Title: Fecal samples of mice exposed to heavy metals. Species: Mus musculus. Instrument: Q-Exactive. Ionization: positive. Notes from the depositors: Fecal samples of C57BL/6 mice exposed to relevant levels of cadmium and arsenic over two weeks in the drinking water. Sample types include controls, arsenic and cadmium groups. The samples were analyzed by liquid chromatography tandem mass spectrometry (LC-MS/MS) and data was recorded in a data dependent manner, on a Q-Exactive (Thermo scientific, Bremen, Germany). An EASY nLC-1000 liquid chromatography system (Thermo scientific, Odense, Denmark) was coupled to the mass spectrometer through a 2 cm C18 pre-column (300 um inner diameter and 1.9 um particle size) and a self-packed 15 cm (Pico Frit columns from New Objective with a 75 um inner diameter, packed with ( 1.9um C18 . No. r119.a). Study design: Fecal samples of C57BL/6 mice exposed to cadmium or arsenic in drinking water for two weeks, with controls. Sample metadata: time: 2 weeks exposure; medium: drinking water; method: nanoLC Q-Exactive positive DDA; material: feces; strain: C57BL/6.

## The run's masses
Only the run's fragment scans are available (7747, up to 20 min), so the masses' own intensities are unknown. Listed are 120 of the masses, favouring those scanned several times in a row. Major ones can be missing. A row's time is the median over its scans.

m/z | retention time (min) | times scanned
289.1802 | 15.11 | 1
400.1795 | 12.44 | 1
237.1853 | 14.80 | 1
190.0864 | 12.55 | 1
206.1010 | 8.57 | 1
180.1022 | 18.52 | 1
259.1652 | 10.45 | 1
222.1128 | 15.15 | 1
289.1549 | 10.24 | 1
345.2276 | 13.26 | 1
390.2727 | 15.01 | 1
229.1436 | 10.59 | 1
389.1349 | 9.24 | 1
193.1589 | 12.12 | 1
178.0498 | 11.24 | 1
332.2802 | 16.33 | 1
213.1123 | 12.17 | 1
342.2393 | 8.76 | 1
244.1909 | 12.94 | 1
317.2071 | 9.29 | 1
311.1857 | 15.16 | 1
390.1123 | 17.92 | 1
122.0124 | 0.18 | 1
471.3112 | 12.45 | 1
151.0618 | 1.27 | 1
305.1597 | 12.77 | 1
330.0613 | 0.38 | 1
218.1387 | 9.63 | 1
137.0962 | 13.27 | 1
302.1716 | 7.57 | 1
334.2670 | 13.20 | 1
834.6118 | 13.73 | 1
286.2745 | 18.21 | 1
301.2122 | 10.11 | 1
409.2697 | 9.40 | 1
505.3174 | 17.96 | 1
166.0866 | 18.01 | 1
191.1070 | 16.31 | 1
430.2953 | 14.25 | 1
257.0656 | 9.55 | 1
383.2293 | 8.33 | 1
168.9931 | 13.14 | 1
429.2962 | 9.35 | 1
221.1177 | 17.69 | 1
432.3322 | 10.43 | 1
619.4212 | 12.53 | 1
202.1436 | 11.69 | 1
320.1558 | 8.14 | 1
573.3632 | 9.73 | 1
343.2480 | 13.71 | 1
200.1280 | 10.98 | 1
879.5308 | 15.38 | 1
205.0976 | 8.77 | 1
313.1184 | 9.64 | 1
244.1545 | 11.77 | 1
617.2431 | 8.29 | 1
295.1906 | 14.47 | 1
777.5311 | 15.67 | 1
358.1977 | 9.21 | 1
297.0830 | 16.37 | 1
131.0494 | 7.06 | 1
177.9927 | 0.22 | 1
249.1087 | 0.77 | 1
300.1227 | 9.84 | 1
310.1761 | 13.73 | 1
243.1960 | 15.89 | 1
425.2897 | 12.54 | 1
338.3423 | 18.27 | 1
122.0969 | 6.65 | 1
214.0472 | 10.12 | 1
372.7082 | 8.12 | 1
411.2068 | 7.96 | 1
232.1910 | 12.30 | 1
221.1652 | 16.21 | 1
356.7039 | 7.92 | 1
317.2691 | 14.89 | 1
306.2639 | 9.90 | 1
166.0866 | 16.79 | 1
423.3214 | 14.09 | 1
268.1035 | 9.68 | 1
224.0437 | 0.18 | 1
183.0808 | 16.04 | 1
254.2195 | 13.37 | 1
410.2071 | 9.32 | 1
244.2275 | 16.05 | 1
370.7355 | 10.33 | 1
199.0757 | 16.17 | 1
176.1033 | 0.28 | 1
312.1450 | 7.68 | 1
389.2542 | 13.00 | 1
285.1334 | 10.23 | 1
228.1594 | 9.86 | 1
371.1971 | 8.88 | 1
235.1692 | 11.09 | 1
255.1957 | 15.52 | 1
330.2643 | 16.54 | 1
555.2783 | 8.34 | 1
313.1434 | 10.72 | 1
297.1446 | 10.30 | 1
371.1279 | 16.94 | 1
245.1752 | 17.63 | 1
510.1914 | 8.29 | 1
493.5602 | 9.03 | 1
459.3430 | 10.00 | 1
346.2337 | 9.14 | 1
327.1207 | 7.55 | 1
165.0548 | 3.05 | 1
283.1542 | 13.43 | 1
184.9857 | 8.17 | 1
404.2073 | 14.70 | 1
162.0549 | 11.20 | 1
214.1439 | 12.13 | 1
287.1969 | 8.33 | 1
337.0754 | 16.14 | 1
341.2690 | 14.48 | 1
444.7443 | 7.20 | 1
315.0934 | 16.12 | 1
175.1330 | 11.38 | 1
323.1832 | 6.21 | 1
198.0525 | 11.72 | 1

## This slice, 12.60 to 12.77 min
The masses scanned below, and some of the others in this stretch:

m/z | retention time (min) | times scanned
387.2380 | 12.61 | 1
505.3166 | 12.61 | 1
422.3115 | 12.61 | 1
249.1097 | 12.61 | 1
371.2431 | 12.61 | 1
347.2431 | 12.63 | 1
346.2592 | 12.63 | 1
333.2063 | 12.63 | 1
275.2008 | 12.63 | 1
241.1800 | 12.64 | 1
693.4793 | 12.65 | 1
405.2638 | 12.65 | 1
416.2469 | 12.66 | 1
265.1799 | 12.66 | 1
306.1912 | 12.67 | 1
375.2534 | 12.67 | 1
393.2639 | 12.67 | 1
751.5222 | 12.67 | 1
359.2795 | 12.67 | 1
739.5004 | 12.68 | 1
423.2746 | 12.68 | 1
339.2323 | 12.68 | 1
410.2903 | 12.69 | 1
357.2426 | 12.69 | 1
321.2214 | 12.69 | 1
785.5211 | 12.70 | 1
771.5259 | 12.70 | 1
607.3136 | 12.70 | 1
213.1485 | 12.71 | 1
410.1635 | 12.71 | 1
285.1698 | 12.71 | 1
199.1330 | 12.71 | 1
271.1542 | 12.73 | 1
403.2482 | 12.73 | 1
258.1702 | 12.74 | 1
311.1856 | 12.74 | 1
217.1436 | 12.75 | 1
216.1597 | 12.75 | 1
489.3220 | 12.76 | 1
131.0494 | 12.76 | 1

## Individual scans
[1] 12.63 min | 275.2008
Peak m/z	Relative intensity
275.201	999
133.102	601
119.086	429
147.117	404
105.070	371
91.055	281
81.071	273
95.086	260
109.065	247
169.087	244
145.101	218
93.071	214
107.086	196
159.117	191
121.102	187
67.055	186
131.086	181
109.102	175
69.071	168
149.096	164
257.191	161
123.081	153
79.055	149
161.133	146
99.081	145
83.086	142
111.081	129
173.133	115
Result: The ion is C18H27O2+. (p = 1.00). Class: Fatty Acyls.
Peak formulas, by exact mass: 67.055 C5H7+; 69.071 C5H9+; 79.055 C6H7+; 81.071 C6H9+; 83.086 C6H11+; 91.055 C7H7+; 93.071 C7H9+; 95.086 C7H11+; 99.081 C6H11O+; 105.070 C8H9+; 107.086 C8H11+; 109.065 C7H9O+; 109.102 C8H13+; 111.081 C7H11O+; 119.086 C9H11+; 121.102 C9H13+; 123.081 C8H11O+; 131.086 C10H11+; 133.102 C10H13+; 145.101 C11H13+; 147.117 C11H15+; 149.096 C10H13O+; 159.117 C12H15+; 161.133 C12H17+; 173.133 C13H17+; 257.191 C18H25O+ (loss of H2O); 275.201 C18H27O2+ precursor

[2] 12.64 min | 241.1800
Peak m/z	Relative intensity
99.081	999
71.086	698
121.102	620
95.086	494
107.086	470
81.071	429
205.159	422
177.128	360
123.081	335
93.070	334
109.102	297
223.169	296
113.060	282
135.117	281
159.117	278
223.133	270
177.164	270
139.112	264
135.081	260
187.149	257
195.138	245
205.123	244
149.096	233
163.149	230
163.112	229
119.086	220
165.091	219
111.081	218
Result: The ion is C14H25O3+. (p = 0.99).
Peak formulas, by exact mass: 71.086 C5H11+; 81.071 C6H9+; 93.070 C7H9+; 95.086 C7H11+; 99.081 C6H11O+; 107.086 C8H11+; 109.102 C8H13+; 111.081 C7H11O+; 113.060 C6H9O2+; 119.086 C9H11+; 121.102 C9H13+; 123.081 C8H11O+; 135.117 C10H15+; 139.112 C9H15O+; 159.117 C12H15+; 163.112 C11H15O+; 163.149 C12H19+ (loss of C2H6O3); 177.128 C12H17O+; 177.164 C13H21+ (loss of CH2O2 + H2O); 187.149 C14H19+ (loss of 3 H2O); 195.138 C12H19O2+ (loss of C2H6O); 205.159 C14H21O+ (loss of 2 H2O); 223.169 C14H23O2+ (loss of H2O)

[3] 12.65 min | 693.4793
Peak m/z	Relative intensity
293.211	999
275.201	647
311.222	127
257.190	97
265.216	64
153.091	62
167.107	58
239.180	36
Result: The ion is C36H69O12+. (p = 0.93). Class: Fatty Acyls.
Possible structures for C18H34O6 [2M+H]+ (probability): Phloionic acid, O=C(O)CCCCCCCC(O)C(O)CCCCCCCC(=O)O (20%); not listed (80%)
Peak formulas, by exact mass: 153.091 C9H13O2+; 167.107 C10H15O2+; 257.190 C18H25O+; 265.216 C17H29O2+; 275.201 C18H27O2+; 293.211 C18H29O3+; 311.222 C18H31O4+

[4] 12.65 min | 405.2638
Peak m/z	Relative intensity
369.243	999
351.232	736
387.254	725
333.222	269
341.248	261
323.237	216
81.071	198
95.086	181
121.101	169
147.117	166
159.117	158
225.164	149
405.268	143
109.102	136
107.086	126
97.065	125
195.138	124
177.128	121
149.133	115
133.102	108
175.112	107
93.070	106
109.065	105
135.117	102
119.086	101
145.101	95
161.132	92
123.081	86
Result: Level 3: related to the [M+H]+ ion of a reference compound, CC(CCC(=O)O)C1CCC2C3C(=O)C(O)C4CC(O)CCC4(C)C3CCC12C, with -H2 (-2.0157 Da). (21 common, 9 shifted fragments) Ion C24H37O5+, neutral C24H36O5. The scaffold is a hypothesis.
Peak formulas, by exact mass: 81.071 C6H9+; 93.070 C7H9+; 95.086 C7H11+; 107.086 C8H11+; 109.102 C8H13+; 119.086 C9H11+; 121.101 C9H13+; 123.081 C8H11O+; 133.102 C10H13+; 135.117 C10H15+; 145.101 C11H13+; 147.117 C11H15+; 149.133 C11H17+; 159.117 C12H15+; 161.132 C12H17+; 175.112 C12H15O+; 177.128 C12H17O+; 195.138 C12H19O2+; 225.164 C17H21+; 323.237 C23H31O+; 333.222 C24H29O+; 341.248 C23H33O2+ (loss of CH2O2 + H2O); 351.232 C24H31O2+ (loss of 3 H2O); 369.243 C24H33O3+ (loss of 2 H2O); 387.254 C24H35O4+ (loss of H2O); 405.268 C24H37O5+ precursor

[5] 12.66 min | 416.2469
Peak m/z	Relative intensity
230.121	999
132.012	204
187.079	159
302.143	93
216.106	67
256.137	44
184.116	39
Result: Best formula C21H37NO5S as [M+H]+; not identified further.
Peak formulas, by exact mass: 132.012 C4H6NO2S+; 187.079 C9H15O2S+; 216.106 C10H18NO2S+; 230.121 C11H20NO2S+; 256.137 C13H22NO2S+; 302.143 C14H24NO4S+

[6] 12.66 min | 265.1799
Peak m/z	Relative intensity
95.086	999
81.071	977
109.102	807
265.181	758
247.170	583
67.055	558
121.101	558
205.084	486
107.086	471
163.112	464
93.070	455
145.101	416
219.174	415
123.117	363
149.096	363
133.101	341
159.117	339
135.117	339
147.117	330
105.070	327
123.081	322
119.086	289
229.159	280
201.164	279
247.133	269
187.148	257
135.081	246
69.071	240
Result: The ion is C16H25O3+. (p = 1.00).
Peak formulas, by exact mass: 67.055 C5H7+; 69.071 C5H9+; 81.071 C6H9+; 93.070 C7H9+; 95.086 C7H11+; 105.070 C8H9+; 107.086 C8H11+; 109.102 C8H13+; 119.086 C9H11+; 121.101 C9H13+; 123.081 C8H11O+; 123.117 C9H15+; 133.101 C10H13+; 135.081 C9H11O+; 135.117 C10H15+; 145.101 C11H13+; 147.117 C11H15+; 149.096 C10H13O+; 159.117 C12H15+; 163.112 C11H15O+; 187.148 C14H19+ (loss of C2H6O3); 201.164 C15H21+ (loss of CH2O2 + H2O); 219.174 C15H23O+ (loss of CH2O2); 229.159 C16H21O+ (loss of 2 H2O); 247.170 C16H23O2+ (loss of H2O); 265.181 C16H25O3+ precursor

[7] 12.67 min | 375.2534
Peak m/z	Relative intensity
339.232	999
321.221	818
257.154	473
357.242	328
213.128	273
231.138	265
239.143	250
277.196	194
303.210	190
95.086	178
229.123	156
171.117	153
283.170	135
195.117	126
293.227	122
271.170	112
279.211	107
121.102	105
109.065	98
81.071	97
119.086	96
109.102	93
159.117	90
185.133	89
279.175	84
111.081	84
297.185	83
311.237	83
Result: Level 3: related to the [M+H-H2O]+ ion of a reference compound, CC(C=CC(=O)O)C1CCC2C3C(O)C(O)C4CC(O)CCC4(C)C3CCC12C, with -CH2 (-14.0157 Da). (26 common, 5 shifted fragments) That gives C23H35O4+. Treat the relationship as a lead only.
Peak formulas, by exact mass: 119.086 C9H11+; 159.117 C12H15+; 171.117 C13H15+; 185.133 C14H17+; 195.117 C15H15+; 213.128 C15H17O+; 229.123 C15H17O2+; 231.138 C15H19O2+; 257.154 C17H21O2+; 271.170 C18H23O2+; 277.196 C21H25+; 279.175 C20H23O+; 279.211 C21H27+; 293.227 C22H29+; 297.185 C20H25O2+; 321.221 C23H29O+ (loss of 3 H2O); 339.232 C23H31O2+ (loss of 2 H2O); 357.242 C23H33O3+ (loss of H2O)

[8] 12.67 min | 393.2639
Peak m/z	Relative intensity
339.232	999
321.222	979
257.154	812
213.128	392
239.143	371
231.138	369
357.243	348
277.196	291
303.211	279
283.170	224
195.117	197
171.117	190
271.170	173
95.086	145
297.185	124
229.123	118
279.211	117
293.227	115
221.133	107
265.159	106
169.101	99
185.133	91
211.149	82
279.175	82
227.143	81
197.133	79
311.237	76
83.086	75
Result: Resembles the [M+H]+ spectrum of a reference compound (CC(C=CC(=O)O)C1CCC2C3C(O)C(O)C4CC(O)CCC4(C)C3CCC12C, m/z 407.2792); the precursor differs by -CH2. (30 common, 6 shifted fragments) Likely C23H36O5, observed as [M+H]+. Probably one CH2 fewer (demethylated form or lower homolog); the site is not known. The scaffold is a hypothesis.
Peak formulas, by exact mass: 169.101 C13H13+; 171.117 C13H15+; 185.133 C14H17+; 195.117 C15H15+; 197.133 C15H17+; 211.149 C16H19+; 213.128 C15H17O+; 231.138 C15H19O2+; 277.196 C21H25+; 279.175 C20H23O+; 279.211 C21H27+; 293.227 C22H29+; 297.185 C20H25O2+; 303.211 C23H27+; 321.222 C23H29O+; 339.232 C23H31O2+ (loss of 3 H2O); 357.243 C23H33O3+ (loss of 2 H2O)

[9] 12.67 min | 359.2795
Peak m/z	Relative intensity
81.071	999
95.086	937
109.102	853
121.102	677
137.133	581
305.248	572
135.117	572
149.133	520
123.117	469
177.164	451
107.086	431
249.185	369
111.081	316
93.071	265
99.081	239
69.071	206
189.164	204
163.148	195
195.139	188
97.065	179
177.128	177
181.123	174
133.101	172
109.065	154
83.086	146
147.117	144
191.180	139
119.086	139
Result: Likely formula C20H38O5 ([M+H]+, ion C20H39O5+). (p = 0.95).
Peak formulas, by exact mass: 69.071 C5H9+; 81.071 C6H9+; 83.086 C6H11+; 93.071 C7H9+; 95.086 C7H11+; 97.065 C6H9O+; 99.081 C6H11O+; 107.086 C8H11+; 109.065 C7H9O+; 109.102 C8H13+; 111.081 C7H11O+; 119.086 C9H11+; 121.102 C9H13+; 123.117 C9H15+; 133.101 C10H13+; 135.117 C10H15+; 137.133 C10H17+; 147.117 C11H15+; 149.133 C11H17+; 163.148 C12H19+; 177.128 C12H17O+; 177.164 C13H21+; 181.123 C11H17O2+; 189.164 C14H21+; 191.180 C14H23+; 195.139 C12H19O2+; 305.248 C20H33O2+ (loss of 3 H2O)

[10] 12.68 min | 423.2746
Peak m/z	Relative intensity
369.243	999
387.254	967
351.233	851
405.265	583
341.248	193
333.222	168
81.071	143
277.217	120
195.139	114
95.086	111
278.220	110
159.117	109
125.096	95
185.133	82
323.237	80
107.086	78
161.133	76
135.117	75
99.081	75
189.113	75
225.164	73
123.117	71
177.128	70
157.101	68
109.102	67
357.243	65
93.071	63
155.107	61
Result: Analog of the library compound (CC(CCC(=O)O)C1CCC2C3C(=O)C(O)C4CC(O)CCC4(C)C3CCC12C); mass difference +15.9949, +O. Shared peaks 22, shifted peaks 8. So [M+H]+ of C24H38O6. The link is tentative.
Peak formulas, by exact mass: 81.071 C6H9+; 93.071 C7H9+; 95.086 C7H11+; 107.086 C8H11+; 109.102 C8H13+; 125.096 C8H13O+; 135.117 C10H15+; 157.101 C12H13+; 159.117 C12H15+; 161.133 C12H17+; 177.128 C12H17O+; 185.133 C14H17+; 195.139 C12H19O2+; 225.164 C17H21+; 323.237 C23H31O+; 333.222 C24H29O+; 341.248 C23H33O2+; 351.233 C24H31O2+; 369.243 C24H33O3+ (loss of 3 H2O); 387.254 C24H35O4+ (loss of 2 H2O); 405.265 C24H37O5+ (loss of H2O)

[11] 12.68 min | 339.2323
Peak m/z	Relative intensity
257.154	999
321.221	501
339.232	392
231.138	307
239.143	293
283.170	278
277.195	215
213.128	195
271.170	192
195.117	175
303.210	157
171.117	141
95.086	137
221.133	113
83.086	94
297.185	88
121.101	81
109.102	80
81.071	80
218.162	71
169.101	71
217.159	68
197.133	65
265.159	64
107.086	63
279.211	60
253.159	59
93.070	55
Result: The ion is C23H31O2+. (p = 0.95).
Peak formulas, by exact mass: 81.071 C6H9+; 83.086 C6H11+; 93.070 C7H9+; 95.086 C7H11+; 107.086 C8H11+; 109.102 C8H13+; 121.101 C9H13+; 169.101 C13H13+; 171.117 C13H15+; 195.117 C15H15+; 197.133 C15H17+; 213.128 C15H17O+; 217.159 C15H21O+; 221.133 C17H17+; 231.138 C15H19O2+; 239.143 C17H19O+; 253.159 C18H21O+ (loss of C5H10O); 257.154 C17H21O2+ (loss of C6H10); 265.159 C19H21O+ (loss of C4H10O); 271.170 C18H23O2+ (loss of C5H8); 277.195 C21H25+ (loss of C2H6O2); 279.211 C21H27+ (loss of C2H4O2); 283.170 C19H23O2+ (loss of C4H8); 297.185 C20H25O2+ (loss of C3H6); 321.221 C23H29O+ (loss of H2O); 339.232 C23H31O2+ precursor

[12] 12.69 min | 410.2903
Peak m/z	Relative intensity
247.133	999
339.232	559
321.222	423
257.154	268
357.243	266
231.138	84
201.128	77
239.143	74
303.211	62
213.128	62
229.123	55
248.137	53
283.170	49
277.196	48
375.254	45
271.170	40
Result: Comes out with scan 8, and the two masses fit one molecule, C23H36O5, as [M+H]+ there and [M+NH4]+ here. That would make the ion C23H40NO5+.

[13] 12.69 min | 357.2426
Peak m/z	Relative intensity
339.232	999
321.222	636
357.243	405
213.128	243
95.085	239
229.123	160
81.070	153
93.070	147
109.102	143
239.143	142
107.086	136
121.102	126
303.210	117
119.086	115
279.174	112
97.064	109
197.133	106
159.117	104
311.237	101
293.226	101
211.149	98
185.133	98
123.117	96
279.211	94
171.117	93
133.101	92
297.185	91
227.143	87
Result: Appears at about the same time as scan 8, and the two masses fit one molecule, C23H36O5, as [M+H]+ there and [M+H-2H2O]+ here. So this ion is probably C23H33O3+.
Peak formulas, by exact mass: 81.070 C6H9+; 93.070 C7H9+; 95.085 C7H11+; 97.064 C6H9O+; 107.086 C8H11+; 109.102 C8H13+; 119.086 C9H11+; 121.102 C9H13+; 123.117 C9H15+; 133.101 C10H13+; 159.117 C12H15+; 171.117 C13H15+; 185.133 C14H17+; 197.133 C15H17+; 211.149 C16H19+; 213.128 C15H17O+; 227.143 C16H19O+; 229.123 C15H17O2+; 239.143 C17H19O+; 279.174 C20H23O+; 279.211 C21H27+ (loss of C2H6O3); 297.185 C20H25O2+ (loss of C3H8O); 311.237 C22H31O+ (loss of CH2O2); 321.222 C23H29O+ (loss of 2 H2O); 339.232 C23H31O2+ (loss of H2O); 357.243 C23H33O3+ precursor

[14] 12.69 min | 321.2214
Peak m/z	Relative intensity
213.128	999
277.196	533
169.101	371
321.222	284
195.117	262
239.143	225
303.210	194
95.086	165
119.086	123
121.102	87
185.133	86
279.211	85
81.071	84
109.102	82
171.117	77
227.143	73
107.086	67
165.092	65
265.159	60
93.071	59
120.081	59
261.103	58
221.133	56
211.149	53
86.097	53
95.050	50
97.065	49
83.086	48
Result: Best ion formula, uncertain: C23H29O+. (p = 0.75).
Peak formulas, by exact mass: 81.071 C6H9+; 83.086 C6H11+; 93.071 C7H9+; 95.050 C6H7O+; 95.086 C7H11+; 97.065 C6H9O+; 107.086 C8H11+; 109.102 C8H13+; 119.086 C9H11+; 121.102 C9H13+; 169.101 C13H13+; 171.117 C13H15+; 185.133 C14H17+; 195.117 C15H15+; 211.149 C16H19+; 213.128 C15H17O+; 221.133 C17H17+; 227.143 C16H19O+ (loss of C7H10); 239.143 C17H19O+ (loss of C6H10); 265.159 C19H21O+ (loss of C4H8); 277.196 C21H25+ (loss of C2H4O); 279.211 C21H27+ (loss of C2H2O); 321.222 C23H29O+ precursor

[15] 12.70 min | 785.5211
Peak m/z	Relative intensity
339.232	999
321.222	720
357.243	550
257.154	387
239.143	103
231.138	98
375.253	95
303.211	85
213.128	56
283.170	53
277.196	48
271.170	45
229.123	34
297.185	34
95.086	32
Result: Elutes with scan 8, and together they fit one molecule, C23H36O5, as [M+H]+ there and [2M+H]+ here. That would make the ion C46H73O10+.
Peak formulas, by exact mass: 213.128 C15H17O+; 231.138 C15H19O2+; 239.143 C17H19O+; 257.154 C17H21O2+; 271.170 C18H23O2+; 277.196 C21H25+; 283.170 C19H23O2+; 303.211 C23H27+; 321.222 C23H29O+; 339.232 C23H31O2+; 357.243 C23H33O3+; 375.253 C23H35O4+

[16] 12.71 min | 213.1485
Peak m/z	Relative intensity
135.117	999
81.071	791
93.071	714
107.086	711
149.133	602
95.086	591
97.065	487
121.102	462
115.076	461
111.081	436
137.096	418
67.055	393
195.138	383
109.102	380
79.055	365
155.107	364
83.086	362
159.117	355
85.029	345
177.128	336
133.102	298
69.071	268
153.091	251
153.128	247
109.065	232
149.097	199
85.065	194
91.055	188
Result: The ion is C12H21O3+. (p = 1.00).
Peak formulas, by exact mass: 67.055 C5H7+; 69.071 C5H9+; 79.055 C6H7+; 81.071 C6H9+; 83.086 C6H11+; 85.029 C4H5O2+; 85.065 C5H9O+; 91.055 C7H7+; 93.071 C7H9+; 95.086 C7H11+; 97.065 C6H9O+; 107.086 C8H11+; 109.065 C7H9O+; 109.102 C8H13+; 111.081 C7H11O+; 115.076 C6H11O2+ (loss of C6H10O); 121.102 C9H13+ (loss of C3H8O3); 133.102 C10H13+; 135.117 C10H15+ (loss of C2H6O3); 137.096 C9H13O+ (loss of C3H8O2); 149.097 C10H13O+; 149.133 C11H17+ (loss of CH2O2 + H2O); 153.091 C9H13O2+ (loss of C3H8O); 153.128 C10H17O+ (loss of C2H4O2); 155.107 C9H15O2+ (loss of C3H6O); 159.117 C12H15+ (loss of 3 H2O); 177.128 C12H17O+ (loss of 2 H2O); 195.138 C12H19O2+ (loss of H2O)

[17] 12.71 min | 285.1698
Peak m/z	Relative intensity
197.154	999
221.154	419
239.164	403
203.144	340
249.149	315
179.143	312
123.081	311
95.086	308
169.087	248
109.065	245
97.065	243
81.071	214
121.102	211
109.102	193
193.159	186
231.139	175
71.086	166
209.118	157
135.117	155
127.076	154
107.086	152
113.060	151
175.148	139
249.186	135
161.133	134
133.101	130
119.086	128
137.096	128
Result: Likely formula C15H24O5 ([M+H]+, ion C15H25O5+). (p = 0.79).
Possible structures for C15H24O5 [M+H]+ (probability): Dihydroartemisinin, CC1CCC2C(C)C(O)OC3OC4(C)CCC1C32OO4 (28%); CC1CCC2C(C)C(O)OC3OCC4(C)CC1C32OO4 (14%); CC(C=O)C1CCC(C)C2CCC3(C)OOC12C(O)O3 (9%); CC1CCC2C(C)(O)COC3OC4(C)CCC1C32OO4 (4%); CC1C2CCCC3CCC4(C)OOC32C(O4)OC1(C)O (4%); not listed (41%)
Peak formulas, by exact mass: 71.086 C5H11+; 81.071 C6H9+; 95.086 C7H11+; 97.065 C6H9O+; 107.086 C8H11+; 109.065 C7H9O+; 109.102 C8H13+; 113.060 C6H9O2+; 119.086 C9H11+; 121.102 C9H13+; 123.081 C8H11O+; 127.076 C7H11O2+; 133.101 C10H13+; 135.117 C10H15+; 137.096 C9H13O+; 161.133 C12H17+; 169.087 C9H13O3+; 175.148 C13H19+; 179.143 C12H19O+; 193.159 C13H21O+ (loss of C2H4O4); 197.154 C12H21O2+ (loss of C3H4O3); 203.144 C14H19O+; 209.118 C12H17O3+ (loss of C3H8O2); 221.154 C14H21O2+ (loss of CH2O2 + H2O); 231.139 C15H19O2+ (loss of 3 H2O); 239.164 C14H23O3+ (loss of CH2O2); 249.149 C15H21O3+ (loss of 2 H2O)

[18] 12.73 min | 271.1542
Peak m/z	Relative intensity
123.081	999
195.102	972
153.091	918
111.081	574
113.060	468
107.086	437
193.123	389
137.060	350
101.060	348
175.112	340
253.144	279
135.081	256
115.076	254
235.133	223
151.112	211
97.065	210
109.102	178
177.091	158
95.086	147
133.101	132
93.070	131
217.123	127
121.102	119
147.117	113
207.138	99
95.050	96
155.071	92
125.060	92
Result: The ion is C14H23O5+. (p = 0.93).
Peak formulas, by exact mass: 93.070 C7H9+; 95.050 C6H7O+; 95.086 C7H11+; 97.065 C6H9O+; 101.060 C5H9O2+; 107.086 C8H11+; 109.102 C8H13+; 111.081 C7H11O+; 113.060 C6H9O2+; 115.076 C6H11O2+; 121.102 C9H13+; 123.081 C8H11O+; 125.060 C7H9O2+; 133.101 C10H13+; 135.081 C9H11O+; 137.060 C8H9O2+; 147.117 C11H15+; 151.112 C10H15O+; 153.091 C9H13O2+; 155.071 C8H11O3+; 175.112 C12H15O+; 177.091 C11H13O2+; 193.123 C12H17O2+ (loss of C2H6O3); 195.102 C11H15O3+ (loss of C3H8O2); 207.138 C13H19O2+ (loss of CH2O2 + H2O); 217.123 C14H17O2+ (loss of 3 H2O); 235.133 C14H19O3+ (loss of 2 H2O); 253.144 C14H21O4+ (loss of H2O)

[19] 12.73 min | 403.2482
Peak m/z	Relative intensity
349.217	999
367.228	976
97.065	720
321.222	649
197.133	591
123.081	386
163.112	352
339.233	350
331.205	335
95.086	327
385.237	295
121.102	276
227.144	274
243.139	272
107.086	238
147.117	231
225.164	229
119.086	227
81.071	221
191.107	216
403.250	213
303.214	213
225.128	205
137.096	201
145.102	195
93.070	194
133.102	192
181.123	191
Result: The ion is C24H35O5+. (p = 1.00). Class: Steroids and steroid derivatives.
Peak formulas, by exact mass: 81.071 C6H9+; 93.070 C7H9+; 95.086 C7H11+; 97.065 C6H9O+; 107.086 C8H11+; 119.086 C9H11+; 121.102 C9H13+; 123.081 C8H11O+; 133.102 C10H13+; 137.096 C9H13O+; 145.102 C11H13+; 147.117 C11H15+; 163.112 C11H15O+; 181.123 C11H17O2+; 191.107 C12H15O2+; 197.133 C15H17+; 225.128 C16H17O+; 227.144 C16H19O+; 243.139 C16H19O2+; 303.214 C23H27+; 321.222 C23H29O+; 331.205 C24H27O+; 339.233 C23H31O2+ (loss of CH2O2 + H2O); 349.217 C24H29O2+ (loss of 3 H2O); 367.228 C24H31O3+ (loss of 2 H2O); 403.250 C24H35O5+ precursor

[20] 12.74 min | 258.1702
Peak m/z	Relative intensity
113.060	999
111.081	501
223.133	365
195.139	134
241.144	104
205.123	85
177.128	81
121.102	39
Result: The ion is C13H24NO4+. (p = 1.00). Class: Lactones.
Peak formulas, by exact mass: 111.081 C7H11O+; 113.060 C6H9O2+; 177.128 C12H17O+; 195.139 C12H19O2+ (loss of CH5NO2); 205.123 C13H17O2+ (loss of 2 H2O + NH3); 223.133 C13H19O3+ (loss of H2O + NH3); 241.144 C13H21O4+ (loss of NH3)

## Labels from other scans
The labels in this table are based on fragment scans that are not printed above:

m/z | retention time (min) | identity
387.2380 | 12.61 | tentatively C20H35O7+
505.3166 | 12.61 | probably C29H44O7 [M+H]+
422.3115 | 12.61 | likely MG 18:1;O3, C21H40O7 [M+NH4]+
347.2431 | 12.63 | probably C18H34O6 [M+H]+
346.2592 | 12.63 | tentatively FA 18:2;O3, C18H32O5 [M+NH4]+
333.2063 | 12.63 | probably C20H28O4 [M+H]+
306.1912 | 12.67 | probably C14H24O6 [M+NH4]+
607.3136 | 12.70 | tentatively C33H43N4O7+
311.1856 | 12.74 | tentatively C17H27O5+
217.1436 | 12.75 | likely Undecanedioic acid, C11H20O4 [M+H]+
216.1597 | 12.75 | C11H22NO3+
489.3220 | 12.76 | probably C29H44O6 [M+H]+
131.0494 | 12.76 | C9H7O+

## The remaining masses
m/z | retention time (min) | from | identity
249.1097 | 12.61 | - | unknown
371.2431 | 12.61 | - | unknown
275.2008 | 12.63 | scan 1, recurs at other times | C18H27O2+ (perhaps background, or a peak's tail)
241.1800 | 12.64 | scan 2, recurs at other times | C14H25O3+ (perhaps background, or a peak's tail)
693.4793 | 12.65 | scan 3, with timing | probably [2M+H]+ of the molecule that gives 347.2431 (C18H34O6)
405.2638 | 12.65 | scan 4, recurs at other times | probably C24H36O5 [M+H]+ (perhaps background, or a peak's tail)
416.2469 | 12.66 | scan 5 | probably C21H37NO5S [M+H]+
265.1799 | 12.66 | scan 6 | C16H25O3+
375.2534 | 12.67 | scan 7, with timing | probably [M+H-H2O]+ of the molecule that gives 393.2639 (C23H36O5)
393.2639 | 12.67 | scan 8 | probably C23H36O5 [M+H]+
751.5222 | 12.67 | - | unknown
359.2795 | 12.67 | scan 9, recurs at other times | probably C20H38O5 [M+H]+ (perhaps background, or a peak's tail)
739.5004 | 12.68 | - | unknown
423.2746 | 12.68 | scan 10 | probably C24H38O6 [M+H]+
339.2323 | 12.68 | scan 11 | C23H31O2+
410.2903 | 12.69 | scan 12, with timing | probably [M+NH4]+ of the molecule that gives 393.2639 (C23H36O5)
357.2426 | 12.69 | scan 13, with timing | probably [M+H-2H2O]+ of the molecule that gives 393.2639 (C23H36O5)
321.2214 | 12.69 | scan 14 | tentatively C23H29O+
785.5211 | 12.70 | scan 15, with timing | probably [2M+H]+ of the molecule that gives 393.2639 (C23H36O5)
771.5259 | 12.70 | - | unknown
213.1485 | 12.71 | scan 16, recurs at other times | C12H21O3+ (perhaps background, or a peak's tail)
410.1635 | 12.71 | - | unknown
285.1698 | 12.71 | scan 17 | probably C15H24O5 [M+H]+
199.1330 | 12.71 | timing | probably [M+H-H2O]+ of the molecule that gives 217.1436 (likely Undecanedioic acid)
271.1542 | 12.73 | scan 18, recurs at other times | C14H23O5+ (perhaps background, or a peak's tail)
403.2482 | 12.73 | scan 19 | C24H35O5+
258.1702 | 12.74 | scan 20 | C13H24NO4+

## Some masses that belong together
- At 12.63 min, 2 masses probably come from one molecule, C18H34O6: 347.2431 [M+H]+ and 693.4793 [2M+H]+.
- At 12.67 min, 5 masses probably come from one molecule, C23H36O5: 393.2639 [M+H]+, 410.2903 [M+NH4]+, 375.2534 [M+H-H2O]+, 357.2426 [M+H-2H2O]+ and 785.5211 [2M+H]+.
- At 12.75 min, 2 masses probably come from one molecule, likely Undecanedioic acid (C11H20O4): 217.1436 [M+H]+ and 199.1330 [M+H-H2O]+.